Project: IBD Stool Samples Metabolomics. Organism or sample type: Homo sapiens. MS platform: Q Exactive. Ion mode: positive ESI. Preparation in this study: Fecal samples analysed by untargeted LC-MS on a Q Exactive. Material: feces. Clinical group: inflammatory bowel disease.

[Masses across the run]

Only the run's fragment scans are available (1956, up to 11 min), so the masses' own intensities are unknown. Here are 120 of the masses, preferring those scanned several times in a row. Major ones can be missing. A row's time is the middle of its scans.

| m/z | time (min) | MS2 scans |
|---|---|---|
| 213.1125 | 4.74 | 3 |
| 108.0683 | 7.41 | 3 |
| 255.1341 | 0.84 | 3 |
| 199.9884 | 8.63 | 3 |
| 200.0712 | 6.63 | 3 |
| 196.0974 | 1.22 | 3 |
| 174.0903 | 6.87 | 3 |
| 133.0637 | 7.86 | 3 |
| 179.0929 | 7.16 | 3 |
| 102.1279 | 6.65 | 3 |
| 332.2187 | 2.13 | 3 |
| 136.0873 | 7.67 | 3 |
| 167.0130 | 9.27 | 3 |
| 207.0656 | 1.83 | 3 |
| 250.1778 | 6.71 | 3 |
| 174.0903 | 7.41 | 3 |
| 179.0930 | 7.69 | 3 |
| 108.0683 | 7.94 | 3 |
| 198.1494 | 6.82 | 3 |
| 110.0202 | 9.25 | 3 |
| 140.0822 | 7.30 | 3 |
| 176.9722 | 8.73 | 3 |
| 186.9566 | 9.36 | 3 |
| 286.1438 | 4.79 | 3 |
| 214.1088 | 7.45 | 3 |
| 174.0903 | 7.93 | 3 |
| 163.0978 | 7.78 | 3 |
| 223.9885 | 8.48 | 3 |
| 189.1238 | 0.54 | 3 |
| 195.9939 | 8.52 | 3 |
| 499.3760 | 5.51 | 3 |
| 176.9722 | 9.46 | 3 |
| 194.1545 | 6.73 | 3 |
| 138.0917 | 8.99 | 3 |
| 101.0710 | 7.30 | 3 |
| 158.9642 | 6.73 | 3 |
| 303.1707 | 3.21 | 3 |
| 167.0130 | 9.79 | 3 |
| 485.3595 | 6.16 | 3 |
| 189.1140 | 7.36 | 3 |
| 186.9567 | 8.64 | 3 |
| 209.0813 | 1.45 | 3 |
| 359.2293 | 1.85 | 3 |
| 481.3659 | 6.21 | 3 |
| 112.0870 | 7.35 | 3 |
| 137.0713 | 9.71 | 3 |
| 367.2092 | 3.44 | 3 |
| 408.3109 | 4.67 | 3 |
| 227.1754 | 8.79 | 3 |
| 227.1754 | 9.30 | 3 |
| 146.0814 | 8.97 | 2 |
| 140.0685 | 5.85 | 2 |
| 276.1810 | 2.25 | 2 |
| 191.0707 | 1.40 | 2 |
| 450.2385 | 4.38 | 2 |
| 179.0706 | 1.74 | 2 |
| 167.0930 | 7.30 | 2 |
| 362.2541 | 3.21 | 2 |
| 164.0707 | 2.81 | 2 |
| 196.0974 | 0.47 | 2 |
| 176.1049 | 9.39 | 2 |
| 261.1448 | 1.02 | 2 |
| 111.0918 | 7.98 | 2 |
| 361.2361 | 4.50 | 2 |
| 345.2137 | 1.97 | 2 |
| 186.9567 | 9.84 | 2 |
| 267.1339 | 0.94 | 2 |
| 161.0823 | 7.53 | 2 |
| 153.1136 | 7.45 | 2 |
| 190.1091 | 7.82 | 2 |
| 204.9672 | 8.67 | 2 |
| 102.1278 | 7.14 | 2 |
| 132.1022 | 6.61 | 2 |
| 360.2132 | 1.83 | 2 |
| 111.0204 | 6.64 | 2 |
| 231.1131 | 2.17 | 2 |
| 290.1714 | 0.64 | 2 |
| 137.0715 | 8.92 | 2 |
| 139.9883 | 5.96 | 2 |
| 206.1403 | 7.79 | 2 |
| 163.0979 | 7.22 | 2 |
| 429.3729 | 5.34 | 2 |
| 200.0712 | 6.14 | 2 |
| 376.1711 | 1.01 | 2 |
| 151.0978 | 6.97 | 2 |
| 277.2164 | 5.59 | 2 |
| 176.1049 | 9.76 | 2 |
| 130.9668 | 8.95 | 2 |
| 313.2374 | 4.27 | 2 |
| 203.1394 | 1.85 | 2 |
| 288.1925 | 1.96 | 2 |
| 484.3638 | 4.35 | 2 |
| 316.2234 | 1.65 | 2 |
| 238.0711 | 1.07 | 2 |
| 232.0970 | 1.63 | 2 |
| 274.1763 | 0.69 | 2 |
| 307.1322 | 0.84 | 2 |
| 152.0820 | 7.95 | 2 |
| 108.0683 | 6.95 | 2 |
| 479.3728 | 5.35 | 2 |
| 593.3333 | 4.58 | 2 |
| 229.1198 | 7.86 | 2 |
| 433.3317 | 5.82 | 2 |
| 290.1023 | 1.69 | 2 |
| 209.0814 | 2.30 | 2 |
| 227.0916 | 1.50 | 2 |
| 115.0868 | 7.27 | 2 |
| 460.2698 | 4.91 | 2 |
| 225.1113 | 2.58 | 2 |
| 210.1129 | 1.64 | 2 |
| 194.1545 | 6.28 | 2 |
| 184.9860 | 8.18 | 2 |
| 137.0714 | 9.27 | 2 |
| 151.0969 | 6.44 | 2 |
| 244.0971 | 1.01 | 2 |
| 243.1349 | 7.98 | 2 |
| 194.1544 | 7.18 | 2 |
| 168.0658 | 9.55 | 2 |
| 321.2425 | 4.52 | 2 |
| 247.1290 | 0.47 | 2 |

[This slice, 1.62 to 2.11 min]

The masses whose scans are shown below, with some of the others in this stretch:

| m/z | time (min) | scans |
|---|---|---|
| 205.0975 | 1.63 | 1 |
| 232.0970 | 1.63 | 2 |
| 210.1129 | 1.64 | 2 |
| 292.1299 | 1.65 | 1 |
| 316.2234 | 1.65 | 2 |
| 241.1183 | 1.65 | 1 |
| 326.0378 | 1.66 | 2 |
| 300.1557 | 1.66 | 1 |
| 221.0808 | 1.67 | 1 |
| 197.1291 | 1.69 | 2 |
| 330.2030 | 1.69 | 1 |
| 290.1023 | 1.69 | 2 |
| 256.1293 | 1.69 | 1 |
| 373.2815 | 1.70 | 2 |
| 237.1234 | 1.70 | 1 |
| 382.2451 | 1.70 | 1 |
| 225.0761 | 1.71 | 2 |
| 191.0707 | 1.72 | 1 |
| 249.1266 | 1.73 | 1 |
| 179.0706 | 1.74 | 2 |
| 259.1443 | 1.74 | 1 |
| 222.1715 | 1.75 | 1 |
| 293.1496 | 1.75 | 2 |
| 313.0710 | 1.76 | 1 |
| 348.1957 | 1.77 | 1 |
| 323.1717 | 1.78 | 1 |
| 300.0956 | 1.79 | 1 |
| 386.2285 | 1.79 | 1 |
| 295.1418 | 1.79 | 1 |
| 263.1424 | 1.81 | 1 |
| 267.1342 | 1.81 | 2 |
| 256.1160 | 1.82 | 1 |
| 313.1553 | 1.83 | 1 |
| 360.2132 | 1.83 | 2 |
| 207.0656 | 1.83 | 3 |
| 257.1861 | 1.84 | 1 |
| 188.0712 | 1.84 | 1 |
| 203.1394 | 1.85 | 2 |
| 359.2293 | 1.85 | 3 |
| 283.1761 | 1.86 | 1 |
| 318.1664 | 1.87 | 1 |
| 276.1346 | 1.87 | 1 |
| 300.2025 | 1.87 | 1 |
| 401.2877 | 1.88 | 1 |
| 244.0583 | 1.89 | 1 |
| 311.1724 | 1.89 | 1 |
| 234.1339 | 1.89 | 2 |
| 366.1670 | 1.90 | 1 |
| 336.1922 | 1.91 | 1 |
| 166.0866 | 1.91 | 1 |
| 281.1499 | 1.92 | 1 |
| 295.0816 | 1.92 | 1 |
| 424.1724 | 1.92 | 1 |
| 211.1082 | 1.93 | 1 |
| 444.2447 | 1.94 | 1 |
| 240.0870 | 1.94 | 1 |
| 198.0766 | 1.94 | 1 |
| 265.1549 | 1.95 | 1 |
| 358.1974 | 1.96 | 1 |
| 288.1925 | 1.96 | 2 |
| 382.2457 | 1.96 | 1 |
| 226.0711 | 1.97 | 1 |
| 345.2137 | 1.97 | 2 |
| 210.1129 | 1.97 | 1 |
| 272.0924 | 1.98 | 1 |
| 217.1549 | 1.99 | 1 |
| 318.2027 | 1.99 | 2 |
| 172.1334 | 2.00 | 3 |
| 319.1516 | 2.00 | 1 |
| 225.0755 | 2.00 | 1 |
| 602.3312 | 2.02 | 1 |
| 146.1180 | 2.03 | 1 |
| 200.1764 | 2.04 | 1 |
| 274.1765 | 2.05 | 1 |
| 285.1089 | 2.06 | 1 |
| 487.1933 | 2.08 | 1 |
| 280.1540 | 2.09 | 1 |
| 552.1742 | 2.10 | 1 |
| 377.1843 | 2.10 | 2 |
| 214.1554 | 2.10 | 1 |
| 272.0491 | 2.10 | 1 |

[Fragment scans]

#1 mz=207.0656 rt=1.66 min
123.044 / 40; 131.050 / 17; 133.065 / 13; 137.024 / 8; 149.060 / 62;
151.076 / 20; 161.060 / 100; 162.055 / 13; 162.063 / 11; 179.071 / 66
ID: Composition C11H11O4+; not identified further. (p = 1.00).
Peak assignments: 123.044 C7H7O2+ loss of C4H4O2; 131.050 C9H7O+ loss of C2H4O3; 133.065 C9H9O+ loss of C2H2O3; 137.024 C7H5O3+ loss of C4H6O; 149.060 C9H9O2+ loss of C2H2O2; 151.076 C9H11O2+ loss of C2O2; 161.060 C10H9O2+ loss of CH2O2; 179.071 C10H11O3+ loss of CO

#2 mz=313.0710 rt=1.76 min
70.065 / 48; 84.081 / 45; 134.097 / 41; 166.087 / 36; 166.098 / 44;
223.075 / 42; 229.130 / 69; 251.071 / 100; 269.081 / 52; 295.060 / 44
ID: Precursor loses H2O to 295.060, CO2 to 269.081. By mass alone: 166.098 C8H12N3O+, 166.087 C9H12NO2+, 134.097 C9H12N+, 84.081 C5H10N+, 70.065 C4H8N+.

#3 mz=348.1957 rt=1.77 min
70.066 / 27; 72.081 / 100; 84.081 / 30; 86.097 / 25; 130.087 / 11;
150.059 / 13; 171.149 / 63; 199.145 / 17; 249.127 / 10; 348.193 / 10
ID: Tentatively Val-Val-Met, CSCCC(NC(=O)C(NC(=O)C(N)C(C)C)C(C)C)C(=O)O or a related isomer (C15H29N3O4S, [M+H]+). (p = 0.53).
Peak assignments: 70.066 C4H8N+; 72.081 C4H10N+; 84.081 C5H10N+; 86.097 C5H12N+; 130.087 C6H12NO2+; 150.059 C5H12NO2S+; 171.149 C9H19N2O+; 199.145 C10H19N2O2+; 249.127 C10H21N2O3S+ loss of C5H9NO; 348.193 precursor

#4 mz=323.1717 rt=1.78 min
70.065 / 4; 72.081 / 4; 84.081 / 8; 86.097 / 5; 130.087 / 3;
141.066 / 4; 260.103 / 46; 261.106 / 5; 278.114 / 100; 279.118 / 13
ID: Ion C15H23N4O4+, likely [M+H]+ of C15H22N4O4; structure open. A better scan would help confirm this. (p = 0.74).
Peak assignments: 84.081 C5H10N+; 86.097 C5H12N+; 260.103 C13H14N3O3+; 278.114 C13H16N3O4+ loss of C2H7N

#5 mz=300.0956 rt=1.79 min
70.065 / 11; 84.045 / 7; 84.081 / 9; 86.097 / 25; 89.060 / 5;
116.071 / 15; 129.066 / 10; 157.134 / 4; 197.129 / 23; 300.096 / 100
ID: Ion C13H15N3NaO4+, likely [M+Na]+ of C13H15N3O4; structure open. Another ion of the same compound would help confirm this. (p = 0.75).
Peak assignments: 70.065 C4H8N+; 84.045 C4H6NO+; 84.081 C5H10N+; 86.097 C5H12N+; 89.060 C4H9O2+; 116.071 C5H10NO2+; 129.066 C5H9N2O2+; 300.096 precursor

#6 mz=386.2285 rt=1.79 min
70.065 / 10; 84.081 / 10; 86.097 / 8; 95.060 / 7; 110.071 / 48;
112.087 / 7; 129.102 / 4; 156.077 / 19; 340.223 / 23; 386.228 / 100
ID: Tentative composition C18H32N3O6+. (p = 0.89).
Peak assignments: 70.065 C4H8N+; 84.081 C5H10N+; 86.097 C5H12N+; 95.060 C5H7N2+; 110.071 C5H8N3+; 112.087 C5H10N3+; 129.102 C6H13N2O+; 156.077 C6H10N3O2+; 340.223 C17H30N3O4+ loss of CH2O2; 386.228 precursor

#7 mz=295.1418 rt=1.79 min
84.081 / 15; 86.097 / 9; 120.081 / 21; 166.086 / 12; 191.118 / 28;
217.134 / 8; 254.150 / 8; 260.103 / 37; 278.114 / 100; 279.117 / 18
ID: Tentative composition C13H24KN2O3+. Another ion of the same compound would help confirm this.

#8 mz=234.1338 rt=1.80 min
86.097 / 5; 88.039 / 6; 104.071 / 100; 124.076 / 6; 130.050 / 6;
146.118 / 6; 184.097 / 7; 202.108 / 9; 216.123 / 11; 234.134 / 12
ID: Tentatively Methyl pantothenate, COC(=O)CCNC(=O)C(O)C(C)(C)CO (C10H19NO5, [M+H]+). (p = 0.65).
Peak assignments: 86.097 C5H12N+; 88.039 C3H6NO2+; 104.071 C4H10NO2+; 124.076 C7H10NO+; 130.050 C5H8NO3+; 146.118 C7H16NO2+ loss of C3H4O3; 184.097 C9H14NO3+; 202.108 C9H16NO4+ loss of CH4O; 216.123 C10H18NO4+ loss of H2O; 234.134 precursor
Possible structures for C10H19NO5 [M+H]+ (probability): Methyl pantothenate, COC(=O)CCNC(=O)C(O)C(C)(C)CO (65%); other (35%)

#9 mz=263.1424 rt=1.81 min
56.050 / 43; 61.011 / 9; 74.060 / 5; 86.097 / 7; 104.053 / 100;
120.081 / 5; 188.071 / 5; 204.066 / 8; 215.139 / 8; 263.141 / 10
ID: Ion C11H23N2O3S+, likely [M+H]+ of C11H22N2O3S; structure open. (p = 0.98).
Peak assignments: 56.050 C3H6N+; 61.011 C2H5S+; 74.060 C3H8NO+; 86.097 C5H12N+; 104.053 C4H10NS+; 120.081 C8H10N+; 215.139 C10H19N2O3+ loss of CH4S; 263.141 precursor

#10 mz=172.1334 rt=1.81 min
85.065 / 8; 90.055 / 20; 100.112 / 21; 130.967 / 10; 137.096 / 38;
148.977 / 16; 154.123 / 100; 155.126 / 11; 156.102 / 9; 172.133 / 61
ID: [M+H]+ of C9H17NO2. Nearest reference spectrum gabapentin, NCC1(CC(=O)O)CCCCC1; the fit is partial, so an isomer is as likely.
Peak assignments: 137.096 C9H13O+ loss of H2O + NH3; 154.123 C9H16NO+ loss of H2O; 172.133 precursor

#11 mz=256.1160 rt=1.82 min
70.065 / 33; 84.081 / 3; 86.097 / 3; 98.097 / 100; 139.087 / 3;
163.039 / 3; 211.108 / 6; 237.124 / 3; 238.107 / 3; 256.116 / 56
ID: Elutes with scan 8, and the two masses fit one molecule, C10H19NO5, as [M+H]+ there and [M+Na]+ here. The ion is then C10H19NNaO5+.
Peak assignments: 70.065 C4H8N+; 98.097 C6H12N+; 256.116 precursor
Possible structures for C10H19NO5 [M+Na]+ (probability): Hopantenic acid, CC(C)(CO)C(O)C(=O)NCCCC(=O)O (22%); other (78%)

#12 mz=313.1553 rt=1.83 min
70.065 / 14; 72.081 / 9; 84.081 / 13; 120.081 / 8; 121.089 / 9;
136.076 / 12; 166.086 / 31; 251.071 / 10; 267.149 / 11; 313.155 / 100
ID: Ion C18H21N2O3+, likely [M+H]+ of C18H20N2O3; structure open. (p = 0.84).
Peak assignments: 70.065 C4H8N+; 72.081 C4H10N+; 84.081 C5H10N+; 120.081 C8H10N+; 121.089 C8H11N+•; 136.076 C8H10NO+; 166.086 C9H12NO2+; 267.149 C17H19N2O+ loss of CH2O2; 313.155 precursor
Possible structures for C18H20N2O3 [M+H]+ (probability): Phe-Phe, NC(Cc1ccccc1)C(=O)NC(Cc1ccccc1)C(=O)O (16%); other (84%)

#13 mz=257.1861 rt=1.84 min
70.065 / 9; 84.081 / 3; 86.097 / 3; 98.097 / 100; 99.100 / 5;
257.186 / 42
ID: Ion C13H25N2O3+, likely [M+H]+ of C13H24N2O3; structure open. (p = 0.98).
Peak assignments: 70.065 C4H8N+; 98.097 C6H12N+; 257.186 precursor

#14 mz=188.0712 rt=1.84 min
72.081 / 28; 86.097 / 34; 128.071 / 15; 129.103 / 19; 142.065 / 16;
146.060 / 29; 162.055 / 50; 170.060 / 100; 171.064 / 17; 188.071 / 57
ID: Composition C11H10NO2+; not identified further. (p = 1.00).
Peak assignments: 142.065 C10H8N+ loss of CH2O2; 146.060 C9H8NO+ loss of C2H2O; 162.055 C9H8NO2+ loss of C2H2; 170.060 C11H8NO+ loss of H2O; 188.071 precursor

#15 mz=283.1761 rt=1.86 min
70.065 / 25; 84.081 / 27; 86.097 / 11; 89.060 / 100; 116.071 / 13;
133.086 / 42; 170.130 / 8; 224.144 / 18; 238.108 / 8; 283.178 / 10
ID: By mass alone: 170.130 C8H16N3O+, 133.086 C6H13O3+, 116.071 C5H10NO2+, 89.060 C4H9O2+, 86.097 C5H12N+, 84.081 C5H10N+, 70.065 C4H8N+. Candidate ion formulas, none certain: C13H23N4O3+, score 0.18.

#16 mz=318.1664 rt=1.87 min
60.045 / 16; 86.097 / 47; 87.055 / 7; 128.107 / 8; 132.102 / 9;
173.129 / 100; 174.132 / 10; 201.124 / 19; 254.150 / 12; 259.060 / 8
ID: Ion C13H24N3O6+, likely [M+H]+ of C13H23N3O6; structure open. (p = 0.97).
Peak assignments: 60.045 C2H6NO+; 86.097 C5H12N+; 87.055 C3H7N2O+; 128.107 C7H14NO+; 132.102 C6H14NO2+; 173.129 C8H17N2O2+; 201.124 C9H17N2O3+; 254.150 C12H20N3O3+ loss of CH2O2 + H2O

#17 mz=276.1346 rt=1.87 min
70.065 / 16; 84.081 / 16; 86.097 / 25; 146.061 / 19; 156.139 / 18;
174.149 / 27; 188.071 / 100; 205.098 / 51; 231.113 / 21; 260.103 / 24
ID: Tentatively Alanyl-tryptophan, CC(N)C(=O)NC(Cc1c[nH]c2ccccc12)C(=O)O or a related isomer (C14H17N3O3, [M+H]+). (p = 0.69).
Peak assignments: 70.065 C4H8N+; 84.081 C5H10N+; 86.097 C5H12N+; 146.061 C9H8NO+; 188.071 C11H10NO2+ loss of C3H8N2O; 205.098 C11H13N2O2+ loss of C3H5NO; 231.113 C13H15N2O2+ loss of CH3NO; 260.103 C13H14N3O3+ loss of CH4

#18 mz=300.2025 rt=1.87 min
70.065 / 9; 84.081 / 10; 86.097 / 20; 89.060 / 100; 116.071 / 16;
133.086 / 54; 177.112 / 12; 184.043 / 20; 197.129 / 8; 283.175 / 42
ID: Composition C12H30NO7+; not identified further. (p = 1.00). Likely class: Organooxygen compounds.
Peak assignments: 89.060 C4H9O2+; 133.086 C6H13O3+; 283.175 C12H27O7+ loss of NH3

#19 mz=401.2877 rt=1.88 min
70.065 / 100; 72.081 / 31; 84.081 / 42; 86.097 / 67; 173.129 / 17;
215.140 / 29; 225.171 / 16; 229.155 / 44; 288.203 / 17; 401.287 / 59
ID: Ion C18H37N6O4+, likely [M+H]+ of C18H36N6O4; structure open. A better scan would help confirm this. (p = 0.92).
Peak assignments: 70.065 C4H8N+; 72.081 C4H10N+; 84.081 C5H10N+; 86.097 C5H12N+; 173.129 C8H17N2O2+; 215.140 C10H19N2O3+; 225.171 C11H21N4O+; 229.155 C11H21N2O3+; 288.203 C12H26N5O3+; 401.287 precursor
Possible structures for C18H36N6O4 [M+H]+ (probability): Arg-Ile-Ile, CCC(C)C(NC(=O)C(NC(=O)C(N)CCCN=C(N)N)C(C)CC)C(=O)O (8%); Arg-Ile-Leu, CCC(C)C(NC(=O)C(N)CCCN=C(N)N)C(=O)NC(CC(C)C)C(=O)O (4%); Arg-Leu-Ile, CCC(C)C(NC(=O)C(CC(C)C)NC(=O)C(N)CCCN=C(N)N)C(=O)O (3%); other (85%)

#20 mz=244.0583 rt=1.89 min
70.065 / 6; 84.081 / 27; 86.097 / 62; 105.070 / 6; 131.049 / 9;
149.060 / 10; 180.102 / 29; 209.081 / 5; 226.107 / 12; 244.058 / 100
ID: By mass alone: 105.070 C8H9+, 86.097 C5H12N+, 84.081 C5H10N+, 70.065 C4H8N+.

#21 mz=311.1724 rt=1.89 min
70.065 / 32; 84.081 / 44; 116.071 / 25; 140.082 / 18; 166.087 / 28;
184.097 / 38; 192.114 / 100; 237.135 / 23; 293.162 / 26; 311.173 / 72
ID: Tentative composition C14H23N4O4+. Another ion of the same compound would help confirm this. (p = 0.63).
Peak assignments: 70.065 C4H8N+; 84.081 C5H10N+; 116.071 C5H10NO2+; 140.082 C6H10N3O+; 166.087 C9H12NO2+; 184.097 C9H14NO3+; 192.114 C10H14N3O+; 237.135 C11H17N4O2+ loss of C3H6O2; 293.162 C14H21N4O3+ loss of H2O; 311.173 precursor

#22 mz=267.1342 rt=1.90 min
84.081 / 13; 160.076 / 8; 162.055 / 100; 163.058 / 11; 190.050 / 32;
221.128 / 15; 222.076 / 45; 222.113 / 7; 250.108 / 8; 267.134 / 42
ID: Ion C13H19N2O4+, likely [M+NH4]+ of C13H15NO4; structure open. (p = 0.82).
Peak assignments: 84.081 C5H10N+; 160.076 C10H10NO+; 162.055 C9H8NO2+; 190.050 C10H8NO3+; 221.128 C12H17N2O2+ loss of CH2O2; 222.076 C11H12NO4+ loss of C2H7N; 222.113 C12H16NO3+ loss of CH3NO; 250.108 C13H16NO4+ loss of NH3; 267.134 precursor

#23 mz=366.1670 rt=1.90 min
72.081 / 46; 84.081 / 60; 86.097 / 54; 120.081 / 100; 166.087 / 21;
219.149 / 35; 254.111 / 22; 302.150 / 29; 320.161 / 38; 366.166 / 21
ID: Ion C17H24N3O6+, likely [M+H]+ of C17H23N3O6; structure open. (p = 0.94).
Peak assignments: 72.081 C4H10N+; 84.081 C5H10N+; 86.097 C5H12N+; 120.081 C8H10N+; 166.087 C9H12NO2+; 219.149 C13H19N2O+; 302.150 C16H20N3O3+ loss of CH2O2 + H2O; 320.161 C16H22N3O4+ loss of CH2O2; 366.166 precursor

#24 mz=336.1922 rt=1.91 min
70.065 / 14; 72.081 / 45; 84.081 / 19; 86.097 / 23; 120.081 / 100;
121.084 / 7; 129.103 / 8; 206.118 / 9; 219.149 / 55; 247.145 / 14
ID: Ion C17H26N3O4+, likely [M+H]+ of C17H25N3O4; structure open. (p = 0.98).
Peak assignments: 70.065 C4H8N+; 72.081 C4H10N+; 84.081 C5H10N+; 86.097 C5H12N+; 120.081 C8H10N+; 129.103 C6H13N2O+; 206.118 C12H16NO2+; 219.149 C13H19N2O+; 247.145 C14H19N2O2+ loss of C3H7NO2
Possible structures for C17H25N3O4 [M+H]+ (probability): Phe-Val-Ala, CC(NC(=O)C(NC(=O)C(N)Cc1ccccc1)C(C)C)C(=O)O (45%); Phe-Ala-Val, CC(NC(=O)C(N)Cc1ccccc1)C(=O)NC(C(=O)O)C(C)C (8%); other (47%)

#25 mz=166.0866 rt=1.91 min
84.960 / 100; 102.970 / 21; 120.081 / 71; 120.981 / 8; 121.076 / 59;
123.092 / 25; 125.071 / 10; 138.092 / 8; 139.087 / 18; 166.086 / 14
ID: Composition C9H12NO2+; not identified further. May be an in-source fragment. Much of the strong signal is not assigned to this ion.

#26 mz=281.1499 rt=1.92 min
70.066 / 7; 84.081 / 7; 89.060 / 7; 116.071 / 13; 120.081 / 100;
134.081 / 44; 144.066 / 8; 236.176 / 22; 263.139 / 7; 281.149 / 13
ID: Ion C14H21N2O4+, likely [M+H]+ of C14H20N2O4; structure open. (p = 0.96).
Peak assignments: 70.066 C4H8N+; 84.081 C5H10N+; 116.071 C5H10NO2+; 120.081 C8H10N+; 134.081 C5H12NO3+; 144.066 C6H10NO3+; 263.139 C14H19N2O3+ loss of H2O; 281.149 precursor
Possible structures for C14H20N2O4 [M+H]+ (probability): COC(=O)C(NC(=O)C(N)Cc1ccccc1)C(C)O (in silico) (21%); other (79%)

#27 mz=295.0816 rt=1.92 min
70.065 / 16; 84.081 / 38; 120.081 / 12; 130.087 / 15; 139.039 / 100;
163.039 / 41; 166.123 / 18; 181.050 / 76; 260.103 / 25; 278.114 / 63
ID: Precursor loses C5H8O4 to 163.039. By mass alone: 139.039 C7H7O3+, 130.087 C6H12NO2+, 120.081 C8H10N+, 84.081 C5H10N+, 70.065 C4H8N+.

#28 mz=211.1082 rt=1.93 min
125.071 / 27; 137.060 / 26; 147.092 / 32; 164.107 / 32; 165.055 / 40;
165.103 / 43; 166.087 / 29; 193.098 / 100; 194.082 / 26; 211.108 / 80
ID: Ion C10H15N2O3+, likely [M+H]+ of C10H14N2O3; structure open. (p = 0.82).
Peak assignments: 125.071 C6H9N2O+ loss of C4H6O2; 137.060 C8H9O2+ loss of C2H6N2O; 147.092 C9H11N2+ loss of CH2O2 + H2O; 165.055 C9H9O3+ loss of CH6N2; 165.103 C9H13N2O+ loss of CH2O2; 166.087 C9H12NO2+ loss of CH3NO; 193.098 C10H13N2O2+ loss of H2O; 194.082 C10H12NO3+ loss of NH3; 211.108 precursor

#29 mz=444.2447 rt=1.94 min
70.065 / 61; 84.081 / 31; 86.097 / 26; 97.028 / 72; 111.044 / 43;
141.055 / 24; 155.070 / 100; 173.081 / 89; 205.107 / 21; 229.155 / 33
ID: Composition C18H38NO11+; not identified further. (p = 0.95).
Peak assignments: 97.028 C5H5O2+; 111.044 C6H7O2+; 141.055 C7H9O3+; 155.070 C8H11O3+; 173.081 C8H13O4+; 205.107 C9H17O5+

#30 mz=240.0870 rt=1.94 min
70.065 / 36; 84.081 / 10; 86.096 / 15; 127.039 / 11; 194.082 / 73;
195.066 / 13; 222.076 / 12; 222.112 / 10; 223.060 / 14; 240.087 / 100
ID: Ion C11H14NO5+, likely [M+H]+ of C11H13NO5; structure open. (p = 0.92).
Peak assignments: 70.065 C4H8N+; 84.081 C5H10N+; 127.039 C6H7O3+; 194.082 C10H12NO3+ loss of CH2O2; 195.066 C10H11O4+ loss of CH3NO; 222.076 C11H12NO4+ loss of H2O; 223.060 C11H11O5+ loss of NH3; 240.087 precursor
Possible structures for C11H13NO5 [M+H]+ (probability): CC(C(=O)O)N1C(=O)C2C3CCC(O3)C2C1=O (6%); O=C(O)C1CCCN1Cc1cc(=O)c(O)co1 (4%); CC(=O)NC(Cc1ccc(O)c(O)c1)C(=O)O (3%); other (87%)

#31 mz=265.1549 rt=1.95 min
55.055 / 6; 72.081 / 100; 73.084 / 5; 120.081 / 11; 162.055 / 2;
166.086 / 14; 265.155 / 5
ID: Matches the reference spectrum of Valylphenylalanine. Formula C14H20N2O3, ion [M+H]+, structure CC(C)C(N)C(=O)NC(Cc1ccccc1)C(=O)O.
Peak assignments: 55.055 C4H7+; 72.081 C4H10N+ valine immonium; 120.081 C8H10N+ phenylalanine immonium; 166.086 C9H12NO2+ (piece *NC(Cc1ccccc1)C(=O)O); 265.155 precursor

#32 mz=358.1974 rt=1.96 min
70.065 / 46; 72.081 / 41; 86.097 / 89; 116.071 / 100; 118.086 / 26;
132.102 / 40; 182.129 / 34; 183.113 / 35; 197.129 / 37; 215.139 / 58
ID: Ion C16H28N3O6+, likely [M+H]+ of C16H27N3O6; structure open. (p = 0.94). Likely class: Carboxylic acids and derivatives.
Peak assignments: 70.065 C4H8N+; 72.081 C4H10N+; 86.097 C5H12N+; 116.071 C5H10NO2+; 118.086 C5H12NO2+; 132.102 C6H14NO2+; 182.129 C9H16N3O+; 183.113 C9H15N2O2+; 197.129 C10H17N2O2+; 215.139 C10H19N2O3+
Possible structures for C16H27N3O6 [M+H]+ (probability): Glu-Ile-Pro, CCC(C)C(NC(=O)C(N)CCC(=O)O)C(=O)N1CCCC1C(=O)O (23%); Glu-Leu-Pro, CC(C)CC(NC(=O)C(N)CCC(=O)O)C(=O)N1CCCC1C(=O)O (11%); other (66%)

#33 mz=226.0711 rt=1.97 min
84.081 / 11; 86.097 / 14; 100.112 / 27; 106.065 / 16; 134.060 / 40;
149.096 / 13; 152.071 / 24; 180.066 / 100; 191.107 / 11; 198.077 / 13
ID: Composition C10H12NO5+; not identified further. (p = 0.97).
Peak assignments: 106.065 C7H8N+; 134.060 C8H8NO+ loss of C2H4O4; 152.071 C8H10NO2+ loss of C2H2O3; 180.066 C9H10NO3+ loss of CH2O2; 198.077 C9H12NO4+ loss of CO

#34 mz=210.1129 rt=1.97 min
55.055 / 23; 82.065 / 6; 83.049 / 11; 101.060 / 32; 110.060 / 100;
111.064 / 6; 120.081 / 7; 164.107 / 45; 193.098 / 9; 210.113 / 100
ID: Composition C11H16NO3+; not identified further. (p = 1.00).
Peak assignments: 55.055 C4H7+; 82.065 C5H8N+; 83.049 C5H7O+; 101.060 C5H9O2+; 110.060 C6H8NO+; 120.081 C8H10N+ loss of C3H6O3; 164.107 C10H14NO+ loss of CH2O2; 210.113 precursor

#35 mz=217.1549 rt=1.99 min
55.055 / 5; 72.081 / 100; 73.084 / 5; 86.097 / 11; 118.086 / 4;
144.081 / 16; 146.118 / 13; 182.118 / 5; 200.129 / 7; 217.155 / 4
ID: Ion C10H21N2O3+, likely [M+H]+ of C10H20N2O3; structure open. (p = 0.99).
Peak assignments: 55.055 C4H7+; 72.081 C4H10N+; 86.097 C5H12N+; 118.086 C5H12NO2+ loss of C5H9NO; 146.118 C7H16NO2+ loss of C3H5NO; 182.118 C10H16NO2+ loss of H2O + NH3; 200.129 C10H18NO3+ loss of NH3; 217.155 precursor
Possible structures for C10H20N2O3 [M+H]+ (probability): Valylvaline, CC(C)C(N)C(=O)NC(C(=O)O)C(C)C (17%); other (83%)

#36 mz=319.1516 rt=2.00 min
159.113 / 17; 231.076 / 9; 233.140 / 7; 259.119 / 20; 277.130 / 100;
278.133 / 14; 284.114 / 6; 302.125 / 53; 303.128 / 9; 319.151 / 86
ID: Tentative composition C14H19N6O3+. (p = 0.77).
Peak assignments: 159.113 C7H15N2O2+; 231.076 C12H11N2O3+ loss of C2H8N4; 233.140 C12H17N4O+ loss of C2H2N2O2; 259.119 C13H15N4O2+ loss of CH4N2O; 277.130 C13H17N4O3+ loss of CH2N2; 284.114 C14H14N5O2+ loss of H2O + NH3; 302.125 C14H16N5O3+ loss of NH3; 319.151 precursor

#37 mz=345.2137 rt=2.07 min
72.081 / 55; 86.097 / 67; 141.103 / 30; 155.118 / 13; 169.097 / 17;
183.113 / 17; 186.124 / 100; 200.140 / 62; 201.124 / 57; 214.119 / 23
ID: Ion C15H29N4O5+, likely [M+H]+ of C15H28N4O5; structure open. (p = 1.00).
Peak assignments: 72.081 C4H10N+; 86.097 C5H12N+; 141.103 C7H13N2O+; 155.118 C8H15N2O+; 169.097 C8H13N2O2+; 183.113 C9H15N2O2+; 186.124 C8H16N3O2+; 200.140 C9H18N3O2+; 201.124 C9H17N2O3+; 214.119 C9H16N3O3+

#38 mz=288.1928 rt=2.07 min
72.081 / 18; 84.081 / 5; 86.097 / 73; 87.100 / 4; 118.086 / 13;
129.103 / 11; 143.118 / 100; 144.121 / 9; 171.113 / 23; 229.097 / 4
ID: Ion C13H26N3O4+, likely [M+H]+ of C13H25N3O4; structure open. (p = 0.99).
Peak assignments: 72.081 C4H10N+; 84.081 C5H10N+; 86.097 C5H12N+; 118.086 C5H12NO2+; 129.103 C6H13N2O+; 143.118 C7H15N2O+; 171.113 C8H15N2O2+
Possible structures for C13H25N3O4 [M+H]+ (probability): Gly-Ile-Val, CCC(C)C(NC(=O)CN)C(=O)NC(C(=O)O)C(C)C (23%); Gly-Leu-Val, CC(C)CC(NC(=O)CN)C(=O)NC(C(=O)O)C(C)C (7%); other (70%)

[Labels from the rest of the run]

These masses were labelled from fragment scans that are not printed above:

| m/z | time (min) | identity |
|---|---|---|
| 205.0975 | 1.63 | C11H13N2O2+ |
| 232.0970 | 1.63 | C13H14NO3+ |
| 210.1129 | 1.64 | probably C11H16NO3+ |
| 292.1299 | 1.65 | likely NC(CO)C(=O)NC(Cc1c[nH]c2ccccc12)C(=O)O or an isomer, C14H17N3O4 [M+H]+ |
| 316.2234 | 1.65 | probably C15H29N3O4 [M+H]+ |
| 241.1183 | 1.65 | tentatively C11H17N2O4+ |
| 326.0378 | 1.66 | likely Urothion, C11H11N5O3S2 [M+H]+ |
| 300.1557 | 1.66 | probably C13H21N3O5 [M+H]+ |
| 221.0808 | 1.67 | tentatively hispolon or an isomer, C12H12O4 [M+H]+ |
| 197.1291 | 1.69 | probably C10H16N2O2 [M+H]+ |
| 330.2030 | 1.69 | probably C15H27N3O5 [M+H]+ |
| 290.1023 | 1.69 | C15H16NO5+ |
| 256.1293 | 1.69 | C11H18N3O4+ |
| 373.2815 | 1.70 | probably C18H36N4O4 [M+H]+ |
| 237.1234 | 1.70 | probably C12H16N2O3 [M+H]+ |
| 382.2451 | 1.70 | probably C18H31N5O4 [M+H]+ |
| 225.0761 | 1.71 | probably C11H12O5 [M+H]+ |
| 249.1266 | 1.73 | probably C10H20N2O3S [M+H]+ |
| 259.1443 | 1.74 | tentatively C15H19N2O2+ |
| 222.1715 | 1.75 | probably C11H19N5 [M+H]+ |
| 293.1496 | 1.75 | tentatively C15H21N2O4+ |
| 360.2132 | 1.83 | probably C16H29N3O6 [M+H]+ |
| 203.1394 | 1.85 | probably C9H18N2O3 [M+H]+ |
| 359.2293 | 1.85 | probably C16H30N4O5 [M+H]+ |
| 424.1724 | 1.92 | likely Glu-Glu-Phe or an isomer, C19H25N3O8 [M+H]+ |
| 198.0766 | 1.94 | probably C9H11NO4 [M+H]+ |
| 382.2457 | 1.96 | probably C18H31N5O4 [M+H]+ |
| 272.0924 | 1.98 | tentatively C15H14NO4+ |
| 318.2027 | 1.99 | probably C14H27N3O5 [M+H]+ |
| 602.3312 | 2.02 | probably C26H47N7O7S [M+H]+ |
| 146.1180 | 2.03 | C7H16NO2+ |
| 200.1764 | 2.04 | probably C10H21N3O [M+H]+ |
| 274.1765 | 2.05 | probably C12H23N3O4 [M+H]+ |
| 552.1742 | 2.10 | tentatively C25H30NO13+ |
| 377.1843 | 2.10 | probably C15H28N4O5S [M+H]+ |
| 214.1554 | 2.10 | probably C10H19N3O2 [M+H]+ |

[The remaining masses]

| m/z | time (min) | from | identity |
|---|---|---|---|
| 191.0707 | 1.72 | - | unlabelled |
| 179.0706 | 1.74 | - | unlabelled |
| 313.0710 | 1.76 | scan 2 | unlabelled |
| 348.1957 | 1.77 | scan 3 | tentatively Val-Val-Met or an isomer, C15H29N3O4S [M+H]+ |
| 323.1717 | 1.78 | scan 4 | probably C15H22N4O4 [M+H]+ |
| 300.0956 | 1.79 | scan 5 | probably C13H15N3O4 [M+Na]+ |
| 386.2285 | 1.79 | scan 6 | tentatively C18H32N3O6+ |
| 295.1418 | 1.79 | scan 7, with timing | probably [M+K]+ of the molecule that gives 257.1861 (C13H24N2O3) |
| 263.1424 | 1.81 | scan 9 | probably C11H22N2O3S [M+H]+ |
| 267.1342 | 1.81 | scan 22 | probably C13H15NO4 [M+NH4]+ |
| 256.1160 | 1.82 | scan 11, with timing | probably [M+Na]+ of the molecule that gives 234.1339 (tentatively Methyl pantothenate) |
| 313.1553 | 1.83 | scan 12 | probably C18H20N2O3 [M+H]+ |
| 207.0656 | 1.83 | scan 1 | C11H11O4+ |
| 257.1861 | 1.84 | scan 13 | probably C13H24N2O3 [M+H]+ |
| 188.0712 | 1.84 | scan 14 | C11H10NO2+ |
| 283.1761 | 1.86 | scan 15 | unlabelled |
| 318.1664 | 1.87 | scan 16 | probably C13H23N3O6 [M+H]+ |
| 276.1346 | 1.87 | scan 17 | tentatively Alanyl-tryptophan or an isomer, C14H17N3O3 [M+H]+ |
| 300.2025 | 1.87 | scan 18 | C12H30NO7+ |
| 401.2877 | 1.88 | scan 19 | probably C18H36N6O4 [M+H]+ |
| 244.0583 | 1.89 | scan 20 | unlabelled |
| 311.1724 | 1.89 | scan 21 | tentatively C14H23N4O4+ |
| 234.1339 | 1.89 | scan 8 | tentatively Methyl pantothenate, C10H19NO5 [M+H]+ |
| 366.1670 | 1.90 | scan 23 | probably C17H23N3O6 [M+H]+ |
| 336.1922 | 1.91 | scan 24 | probably C17H25N3O4 [M+H]+ |
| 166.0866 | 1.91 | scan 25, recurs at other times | probably C9H12NO2+ (the spectrum may be mixed) (perhaps background, or a peak's tail) |
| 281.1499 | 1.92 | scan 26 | probably C14H20N2O4 [M+H]+ |
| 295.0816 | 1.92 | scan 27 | unlabelled |
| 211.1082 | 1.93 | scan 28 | probably C10H14N2O3 [M+H]+ |
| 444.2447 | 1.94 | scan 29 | C18H38NO11+ |
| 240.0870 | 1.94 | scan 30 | probably C11H13NO5 [M+H]+ |
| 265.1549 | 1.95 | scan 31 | putatively Valylphenylalanine, C14H20N2O3 [M+H]+ |
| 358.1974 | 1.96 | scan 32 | probably C16H27N3O6 [M+H]+ |
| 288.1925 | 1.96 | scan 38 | probably C13H25N3O4 [M+H]+ |
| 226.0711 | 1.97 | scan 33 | C10H12NO5+ |
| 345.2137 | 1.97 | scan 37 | probably C15H28N4O5 [M+H]+ |
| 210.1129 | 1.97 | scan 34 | C11H16NO3+ |
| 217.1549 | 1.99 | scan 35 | probably C10H20N2O3 [M+H]+ |
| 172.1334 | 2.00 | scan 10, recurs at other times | tentatively gabapentin or an isomer, C9H17NO2 [M+H]+ (perhaps background, or a peak's tail) |
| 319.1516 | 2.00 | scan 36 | tentatively C14H19N6O3+ |
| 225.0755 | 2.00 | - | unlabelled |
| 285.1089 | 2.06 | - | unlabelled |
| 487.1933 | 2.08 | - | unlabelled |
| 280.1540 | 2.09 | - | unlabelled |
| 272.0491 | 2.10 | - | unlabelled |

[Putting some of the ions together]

- At 1.84 min, 2 masses probably come from one molecule, C13H24N2O3: 257.1861 [M+H]+ and 295.1418 [M+K]+.
- At 1.89 min, 2 masses probably come from one molecule, tentatively Methyl pantothenate (C10H19NO5): 234.1339 [M+H]+ and 256.1160 [M+Na]+.